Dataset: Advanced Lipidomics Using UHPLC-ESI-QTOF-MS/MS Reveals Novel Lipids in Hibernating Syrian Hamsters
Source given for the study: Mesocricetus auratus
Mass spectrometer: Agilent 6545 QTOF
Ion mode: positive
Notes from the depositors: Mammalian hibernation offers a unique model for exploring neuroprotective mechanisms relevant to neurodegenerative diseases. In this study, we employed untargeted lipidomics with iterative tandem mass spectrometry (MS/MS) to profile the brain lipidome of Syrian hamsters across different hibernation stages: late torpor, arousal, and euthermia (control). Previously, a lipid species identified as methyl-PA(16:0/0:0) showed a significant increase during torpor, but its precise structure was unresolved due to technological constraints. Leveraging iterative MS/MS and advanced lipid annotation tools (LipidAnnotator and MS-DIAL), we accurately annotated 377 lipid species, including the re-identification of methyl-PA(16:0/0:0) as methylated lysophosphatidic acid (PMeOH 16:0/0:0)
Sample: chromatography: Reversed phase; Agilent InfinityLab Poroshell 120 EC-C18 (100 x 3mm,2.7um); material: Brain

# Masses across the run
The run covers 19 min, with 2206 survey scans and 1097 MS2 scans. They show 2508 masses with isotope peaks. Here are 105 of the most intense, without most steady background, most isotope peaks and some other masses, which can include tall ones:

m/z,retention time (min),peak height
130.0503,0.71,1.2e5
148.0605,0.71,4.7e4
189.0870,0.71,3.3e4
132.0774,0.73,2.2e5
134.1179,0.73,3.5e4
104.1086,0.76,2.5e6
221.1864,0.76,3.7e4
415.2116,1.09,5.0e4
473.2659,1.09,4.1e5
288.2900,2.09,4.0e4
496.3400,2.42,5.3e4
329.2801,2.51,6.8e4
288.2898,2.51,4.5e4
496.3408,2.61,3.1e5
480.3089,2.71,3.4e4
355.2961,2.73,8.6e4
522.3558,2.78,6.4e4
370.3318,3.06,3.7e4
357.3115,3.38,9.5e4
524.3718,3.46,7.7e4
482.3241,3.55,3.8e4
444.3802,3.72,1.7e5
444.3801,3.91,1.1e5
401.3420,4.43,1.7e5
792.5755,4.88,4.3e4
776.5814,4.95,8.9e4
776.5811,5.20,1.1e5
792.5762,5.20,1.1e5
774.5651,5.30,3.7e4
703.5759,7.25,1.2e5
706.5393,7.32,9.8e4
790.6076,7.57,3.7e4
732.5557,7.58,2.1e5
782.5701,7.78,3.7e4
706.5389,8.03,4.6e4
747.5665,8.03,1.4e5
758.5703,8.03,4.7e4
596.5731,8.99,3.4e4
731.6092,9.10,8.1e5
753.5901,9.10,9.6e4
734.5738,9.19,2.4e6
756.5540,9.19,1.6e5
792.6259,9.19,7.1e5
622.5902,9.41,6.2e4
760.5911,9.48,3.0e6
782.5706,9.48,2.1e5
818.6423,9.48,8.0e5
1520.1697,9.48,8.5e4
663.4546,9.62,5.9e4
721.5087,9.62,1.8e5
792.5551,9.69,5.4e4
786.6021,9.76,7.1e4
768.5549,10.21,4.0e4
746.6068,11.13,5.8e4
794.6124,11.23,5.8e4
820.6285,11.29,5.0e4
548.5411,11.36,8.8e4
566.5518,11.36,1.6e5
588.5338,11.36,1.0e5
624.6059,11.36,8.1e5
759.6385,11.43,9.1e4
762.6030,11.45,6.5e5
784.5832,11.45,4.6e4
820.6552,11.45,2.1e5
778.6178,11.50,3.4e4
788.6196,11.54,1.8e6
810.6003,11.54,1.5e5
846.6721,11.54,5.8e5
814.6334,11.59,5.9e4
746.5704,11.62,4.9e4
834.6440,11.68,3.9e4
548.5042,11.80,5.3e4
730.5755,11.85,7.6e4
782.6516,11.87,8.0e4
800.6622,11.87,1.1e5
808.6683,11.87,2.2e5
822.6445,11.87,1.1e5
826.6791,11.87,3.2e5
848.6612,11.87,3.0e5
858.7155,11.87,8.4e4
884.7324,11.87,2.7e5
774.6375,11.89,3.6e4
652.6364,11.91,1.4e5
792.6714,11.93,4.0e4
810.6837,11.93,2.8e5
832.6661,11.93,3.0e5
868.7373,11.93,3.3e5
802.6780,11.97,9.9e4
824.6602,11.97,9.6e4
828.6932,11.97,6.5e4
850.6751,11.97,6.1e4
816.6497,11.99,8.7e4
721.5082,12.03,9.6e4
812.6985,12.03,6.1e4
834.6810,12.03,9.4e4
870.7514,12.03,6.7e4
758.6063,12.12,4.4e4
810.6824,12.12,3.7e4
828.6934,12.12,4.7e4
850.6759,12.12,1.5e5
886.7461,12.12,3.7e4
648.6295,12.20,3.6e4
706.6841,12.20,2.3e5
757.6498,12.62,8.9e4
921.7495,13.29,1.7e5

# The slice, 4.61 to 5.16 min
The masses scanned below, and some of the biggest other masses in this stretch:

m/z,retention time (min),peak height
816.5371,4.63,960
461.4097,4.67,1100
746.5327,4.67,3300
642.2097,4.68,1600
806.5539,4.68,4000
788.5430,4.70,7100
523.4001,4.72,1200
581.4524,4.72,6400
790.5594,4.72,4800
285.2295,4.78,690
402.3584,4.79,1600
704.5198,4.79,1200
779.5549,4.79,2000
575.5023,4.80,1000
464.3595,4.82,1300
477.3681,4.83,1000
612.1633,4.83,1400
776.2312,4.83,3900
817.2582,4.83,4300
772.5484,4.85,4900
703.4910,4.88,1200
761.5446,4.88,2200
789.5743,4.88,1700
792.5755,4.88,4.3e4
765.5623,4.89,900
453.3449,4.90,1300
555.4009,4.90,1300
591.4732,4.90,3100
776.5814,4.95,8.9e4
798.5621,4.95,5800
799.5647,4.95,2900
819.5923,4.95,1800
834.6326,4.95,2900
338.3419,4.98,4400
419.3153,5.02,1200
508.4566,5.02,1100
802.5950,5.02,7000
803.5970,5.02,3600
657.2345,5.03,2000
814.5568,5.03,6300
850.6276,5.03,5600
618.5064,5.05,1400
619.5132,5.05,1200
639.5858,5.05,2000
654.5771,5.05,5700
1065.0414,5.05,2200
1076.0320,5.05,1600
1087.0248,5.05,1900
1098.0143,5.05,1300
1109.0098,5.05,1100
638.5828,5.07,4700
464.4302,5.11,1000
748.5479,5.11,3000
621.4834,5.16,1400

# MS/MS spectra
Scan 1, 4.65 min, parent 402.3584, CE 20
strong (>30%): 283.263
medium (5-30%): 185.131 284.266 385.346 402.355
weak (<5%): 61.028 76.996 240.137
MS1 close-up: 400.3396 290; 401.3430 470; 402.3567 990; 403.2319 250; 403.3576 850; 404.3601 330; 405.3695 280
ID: Ion formula probably C23H48NO4+. This spectrum alone may not be enough to confirm it. Estimated probability 0.73.
Peak formulas, by exact mass: 402.355: C23H48NO4+ (precursor); 283.263: C18H35O2+; 185.131: C14H17+; 61.028: C2H5O2+

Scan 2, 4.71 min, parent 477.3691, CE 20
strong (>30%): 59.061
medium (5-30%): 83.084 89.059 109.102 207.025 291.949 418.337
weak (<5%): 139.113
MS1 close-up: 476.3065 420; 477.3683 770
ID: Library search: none. Formula candidates: C28H49N2O4+ 0.46. Small ions: 109.102 C8H13+, 89.059 C4H9O2+, 83.084 C6H11+, 59.061 C2H7N2+.

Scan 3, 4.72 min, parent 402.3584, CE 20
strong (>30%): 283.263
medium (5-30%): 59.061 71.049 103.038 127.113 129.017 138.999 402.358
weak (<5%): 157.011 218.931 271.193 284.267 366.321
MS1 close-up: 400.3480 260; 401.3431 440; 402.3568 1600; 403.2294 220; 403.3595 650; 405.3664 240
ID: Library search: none. Formula candidates: C23H48NO4+ 0.70. Under C23H48NO4+: fragments: 283.263 C18H35O2+, 127.113 C8H15O+, 103.038 C4H7O3+, 71.049 C4H7O+.

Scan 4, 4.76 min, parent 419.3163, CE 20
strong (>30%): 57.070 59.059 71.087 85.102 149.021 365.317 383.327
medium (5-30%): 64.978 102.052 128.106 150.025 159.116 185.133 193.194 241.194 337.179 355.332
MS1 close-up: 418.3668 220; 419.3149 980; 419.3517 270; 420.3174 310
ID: Likely formula C26H42O4 ([M+H]+, ion C26H43O4+). Estimated probability 0.89. Class: Benzene and substituted derivatives.
Peak formulas, by exact mass: 241.194: C18H25+; 193.194: C14H25+; 185.133: C14H17+; 159.116: C12H15+; 149.021: C8H5O3+; 85.102: C6H13+; 71.087: C5H11+; 57.070: C4H9+

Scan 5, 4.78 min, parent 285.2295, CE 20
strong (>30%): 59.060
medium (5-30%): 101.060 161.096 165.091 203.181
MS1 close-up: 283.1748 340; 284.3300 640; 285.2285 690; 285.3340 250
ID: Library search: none. Formula candidates: C19H29N2+ 0.19. Small ions: 59.060 C2H7N2+.

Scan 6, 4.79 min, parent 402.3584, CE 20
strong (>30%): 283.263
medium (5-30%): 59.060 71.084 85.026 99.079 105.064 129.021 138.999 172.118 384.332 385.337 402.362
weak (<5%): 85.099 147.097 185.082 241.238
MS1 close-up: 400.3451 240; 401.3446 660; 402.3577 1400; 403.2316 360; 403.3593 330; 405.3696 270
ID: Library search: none. Formula candidates: C23H48NO4+ 0.46. Small ions: 105.064 C3H9N2O2+, 71.084 C5H11+, 59.060 C2H7N2+.

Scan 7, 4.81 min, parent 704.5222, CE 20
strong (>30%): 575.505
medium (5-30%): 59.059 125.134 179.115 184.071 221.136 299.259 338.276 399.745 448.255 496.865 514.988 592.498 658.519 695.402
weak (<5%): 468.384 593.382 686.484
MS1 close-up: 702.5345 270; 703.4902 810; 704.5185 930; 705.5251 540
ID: Ion formula C38H75NO8P+; adduct and structure open. Estimated probability 0.91. Class: Glycerophospholipids.
Peak formulas, by exact mass: 658.519: C37H73NO6P+ (loss of CH2O2); 575.505: C37H67O4+; 468.384: C24H55NO5P+; 299.259: C18H35O3+; 184.071: C5H15NO4P+; 125.134: C9H17+

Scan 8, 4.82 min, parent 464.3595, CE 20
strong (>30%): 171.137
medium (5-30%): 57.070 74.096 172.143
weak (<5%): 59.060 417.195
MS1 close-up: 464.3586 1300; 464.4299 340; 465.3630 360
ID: Likely Tetraethylene glycol di(2-ethylhexanoate), CCCCC(CC)C(=O)OCCOCCOCCOCCOC(=O)C(CC)CCCC or a close isomer (C24H46O7, [M+NH4]+). Estimated probability 0.85.
Peak formulas, by exact mass: 171.137: C10H19O2+; 57.070: C4H9+
Chance of each structure for C24H46O7 [M+NH4]+: Tetraethylene glycol di(2-ethylhexanoate), CCCCC(CC)C(=O)OCCOCCOCCOCCOC(=O)C(CC)CCCC, p=0.37; none of these, p=0.63

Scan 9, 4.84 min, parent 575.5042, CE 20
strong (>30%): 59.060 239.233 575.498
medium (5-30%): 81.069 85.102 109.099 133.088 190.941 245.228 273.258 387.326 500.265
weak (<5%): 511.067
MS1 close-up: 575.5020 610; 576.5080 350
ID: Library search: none. No formula scored well. Small ions: 85.102 C6H13+, 59.060 C2H7N2+.

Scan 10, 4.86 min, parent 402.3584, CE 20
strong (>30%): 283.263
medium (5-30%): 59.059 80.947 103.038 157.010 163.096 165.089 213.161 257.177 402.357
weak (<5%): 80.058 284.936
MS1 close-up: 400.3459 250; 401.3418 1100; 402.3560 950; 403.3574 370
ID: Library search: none. Formula candidates: C23H48NO4+ 0.45. Small ions: 103.038 C4H7O3+, 59.059 C2H7N2+.

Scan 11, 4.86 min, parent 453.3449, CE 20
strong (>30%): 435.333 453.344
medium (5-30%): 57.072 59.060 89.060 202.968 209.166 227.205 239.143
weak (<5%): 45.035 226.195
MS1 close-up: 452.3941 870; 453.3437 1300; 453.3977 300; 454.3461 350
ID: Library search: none. No formula scored well. Losses from the precursor: H2O to 435.333. Small ions: 89.060 C4H9O2+, 59.060 C2H7N2+, 45.035 C2H5O+.

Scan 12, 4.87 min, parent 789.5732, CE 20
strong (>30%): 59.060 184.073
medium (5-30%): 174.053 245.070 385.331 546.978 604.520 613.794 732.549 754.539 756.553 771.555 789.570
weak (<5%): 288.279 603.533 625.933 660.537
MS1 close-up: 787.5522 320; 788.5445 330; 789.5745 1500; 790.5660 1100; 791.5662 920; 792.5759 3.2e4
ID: Probably PC 34:3;O, C42H78NO9P, as [M+NH4]+. A better scan would help confirm this. Estimated probability 0.71.
Peak formulas, by exact mass: 789.570: C42H82N2O9P+ (precursor); 771.555: C42H80N2O8P+ (loss of H2O); 754.539: C42H77NO8P+ (loss of H2O + NH3); 732.549: C40H79NO8P+ (loss of C2H3NO); 184.073: C5H15NO4P+; 59.060: C2H7N2+

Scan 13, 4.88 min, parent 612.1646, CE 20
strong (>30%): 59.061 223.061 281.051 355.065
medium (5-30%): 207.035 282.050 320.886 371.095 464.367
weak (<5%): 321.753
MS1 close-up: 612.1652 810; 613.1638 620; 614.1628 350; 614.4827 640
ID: Likely siloxane background ion. A better scan would help confirm this. Estimated probability 0.93.

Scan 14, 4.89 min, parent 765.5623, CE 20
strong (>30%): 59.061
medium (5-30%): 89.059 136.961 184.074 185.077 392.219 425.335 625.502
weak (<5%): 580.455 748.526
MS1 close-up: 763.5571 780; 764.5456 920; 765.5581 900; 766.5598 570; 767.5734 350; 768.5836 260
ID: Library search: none. No formula scored well. Small ions: 89.059 C4H9O2+, 59.061 C2H7N2+.

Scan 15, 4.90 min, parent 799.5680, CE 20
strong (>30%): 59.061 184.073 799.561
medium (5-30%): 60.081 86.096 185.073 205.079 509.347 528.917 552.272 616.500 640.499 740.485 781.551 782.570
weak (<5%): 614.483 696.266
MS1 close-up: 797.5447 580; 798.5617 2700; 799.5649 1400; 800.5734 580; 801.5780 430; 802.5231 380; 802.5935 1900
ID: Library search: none. No formula scored well. Losses from the precursor: H2O to 781.551. Small ions: 86.096 C5H12N+, 60.081 C3H10N+, 59.061 C2H7N2+.

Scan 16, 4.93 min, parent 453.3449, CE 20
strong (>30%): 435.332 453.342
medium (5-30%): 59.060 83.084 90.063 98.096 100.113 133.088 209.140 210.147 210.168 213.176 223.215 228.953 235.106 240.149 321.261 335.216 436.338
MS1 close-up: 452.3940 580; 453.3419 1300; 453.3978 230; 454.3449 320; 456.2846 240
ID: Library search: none. No formula scored well. Losses from the precursor: H2O to 435.332. Small ions: 100.113 C6H14N+, 98.096 C6H12N+, 83.084 C6H11+, 59.060 C2H7N2+.

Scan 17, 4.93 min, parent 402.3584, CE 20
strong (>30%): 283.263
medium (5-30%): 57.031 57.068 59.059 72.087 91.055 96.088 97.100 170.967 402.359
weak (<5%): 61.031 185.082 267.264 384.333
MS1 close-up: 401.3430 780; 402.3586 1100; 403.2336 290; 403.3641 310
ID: Ion formula probably C23H48NO4+. This spectrum alone may not be enough to confirm it. Estimated probability 0.69.
Peak formulas, by exact mass: 402.359: C23H48NO4+ (precursor); 283.263: C18H35O2+; 97.100: C7H13+; 91.055: C7H7+; 57.068: C4H9+
Chance of each structure for C23H48NO4 [M]+: 2-hexadecanoyloxyethyl-bis(2-hydroxyethyl)-methylazanium, CCCCCCCCCCCCCCCC(=O)OCC[N+](C)(CCO)CCO, p=0.43; none of these, p=0.57

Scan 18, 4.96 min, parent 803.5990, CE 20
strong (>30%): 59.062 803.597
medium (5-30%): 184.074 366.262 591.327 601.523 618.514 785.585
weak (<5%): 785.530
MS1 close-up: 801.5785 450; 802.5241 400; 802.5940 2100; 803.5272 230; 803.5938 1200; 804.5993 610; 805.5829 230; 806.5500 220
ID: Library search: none. No formula scored well. Losses from the precursor: H2O to 785.585. Small ions: 59.062 C2H7N2+.

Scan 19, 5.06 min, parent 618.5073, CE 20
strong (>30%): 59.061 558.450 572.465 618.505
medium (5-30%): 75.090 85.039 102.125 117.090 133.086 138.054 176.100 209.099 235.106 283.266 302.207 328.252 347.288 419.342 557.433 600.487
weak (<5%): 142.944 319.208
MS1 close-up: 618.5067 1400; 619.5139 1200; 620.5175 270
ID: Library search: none. No formula scored well. Losses from the precursor: C2H6O to 572.465. Small ions: 85.039 C3H5N2O+, 75.090 C3H11N2+, 59.061 C2H7N2+.

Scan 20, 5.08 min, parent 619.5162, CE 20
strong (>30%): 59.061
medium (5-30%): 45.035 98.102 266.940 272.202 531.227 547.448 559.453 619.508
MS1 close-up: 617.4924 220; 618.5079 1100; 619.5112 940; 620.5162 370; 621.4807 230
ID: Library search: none. No formula scored well. Small ions: 59.061 C2H7N2+, 45.035 C2H5O+.

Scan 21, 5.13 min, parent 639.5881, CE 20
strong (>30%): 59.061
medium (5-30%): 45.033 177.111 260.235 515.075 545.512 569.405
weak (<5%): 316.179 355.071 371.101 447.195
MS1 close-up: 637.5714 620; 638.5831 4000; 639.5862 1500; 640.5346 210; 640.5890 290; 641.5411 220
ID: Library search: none. No formula scored well. Small ions: 59.061 C2H7N2+, 45.033 C2H5O+.

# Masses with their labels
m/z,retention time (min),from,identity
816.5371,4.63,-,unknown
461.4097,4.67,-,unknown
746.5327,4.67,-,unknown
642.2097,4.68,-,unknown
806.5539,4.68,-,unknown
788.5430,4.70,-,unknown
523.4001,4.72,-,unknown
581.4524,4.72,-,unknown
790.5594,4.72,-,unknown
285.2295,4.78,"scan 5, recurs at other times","unknown (perhaps background, or a peak's tail)"
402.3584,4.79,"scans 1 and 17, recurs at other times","tentatively C23H48NO4+ (perhaps background, or a peak's tail)"
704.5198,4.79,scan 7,C38H75NO8P+
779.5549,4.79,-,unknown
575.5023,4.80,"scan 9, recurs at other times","unknown (perhaps background, or a peak's tail)"
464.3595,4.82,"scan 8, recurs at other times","likely Tetraethylene glycol di(2-ethylhexanoate) or an isomer, C24H46O7 [M+NH4]+, usually a lab contaminant (perhaps background, or a peak's tail)"
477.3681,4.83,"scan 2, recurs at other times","unknown (perhaps background, or a peak's tail)"
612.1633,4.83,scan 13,probably a siloxane background ion
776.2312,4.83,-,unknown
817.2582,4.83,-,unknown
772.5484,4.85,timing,probably [M+H]+ of the molecule that gives 789.5743 (likely PC 34:3;O)
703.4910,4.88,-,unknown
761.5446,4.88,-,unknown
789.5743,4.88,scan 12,"likely PC 34:3;O, C42H78NO9P [M+NH4]+"
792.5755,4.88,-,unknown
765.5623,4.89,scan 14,unknown
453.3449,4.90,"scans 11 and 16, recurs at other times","unknown (perhaps background, or a peak's tail)"
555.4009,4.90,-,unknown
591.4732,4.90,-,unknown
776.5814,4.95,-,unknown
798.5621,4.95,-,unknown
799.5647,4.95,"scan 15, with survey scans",probably an isotope peak of 798.5621
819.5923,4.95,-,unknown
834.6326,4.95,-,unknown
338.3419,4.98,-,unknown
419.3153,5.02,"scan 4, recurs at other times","probably C26H42O4 [M+H]+ (perhaps background, or a peak's tail)"
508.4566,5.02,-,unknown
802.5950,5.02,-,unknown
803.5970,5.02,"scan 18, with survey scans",probably an isotope peak of 802.5950
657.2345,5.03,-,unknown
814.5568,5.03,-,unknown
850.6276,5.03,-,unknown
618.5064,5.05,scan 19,unknown
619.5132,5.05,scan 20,unknown
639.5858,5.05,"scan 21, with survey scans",probably an isotope peak of 638.5828
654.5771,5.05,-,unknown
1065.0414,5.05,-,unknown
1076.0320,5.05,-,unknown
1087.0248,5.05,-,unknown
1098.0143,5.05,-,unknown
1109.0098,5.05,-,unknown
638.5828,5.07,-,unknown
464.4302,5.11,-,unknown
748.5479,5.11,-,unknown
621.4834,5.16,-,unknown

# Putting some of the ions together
- At 4.88 min, 2 masses probably come from one molecule, likely PC 34:3;O (C42H78NO9P): 789.5743 [M+NH4]+ and 772.5484 [M+H]+.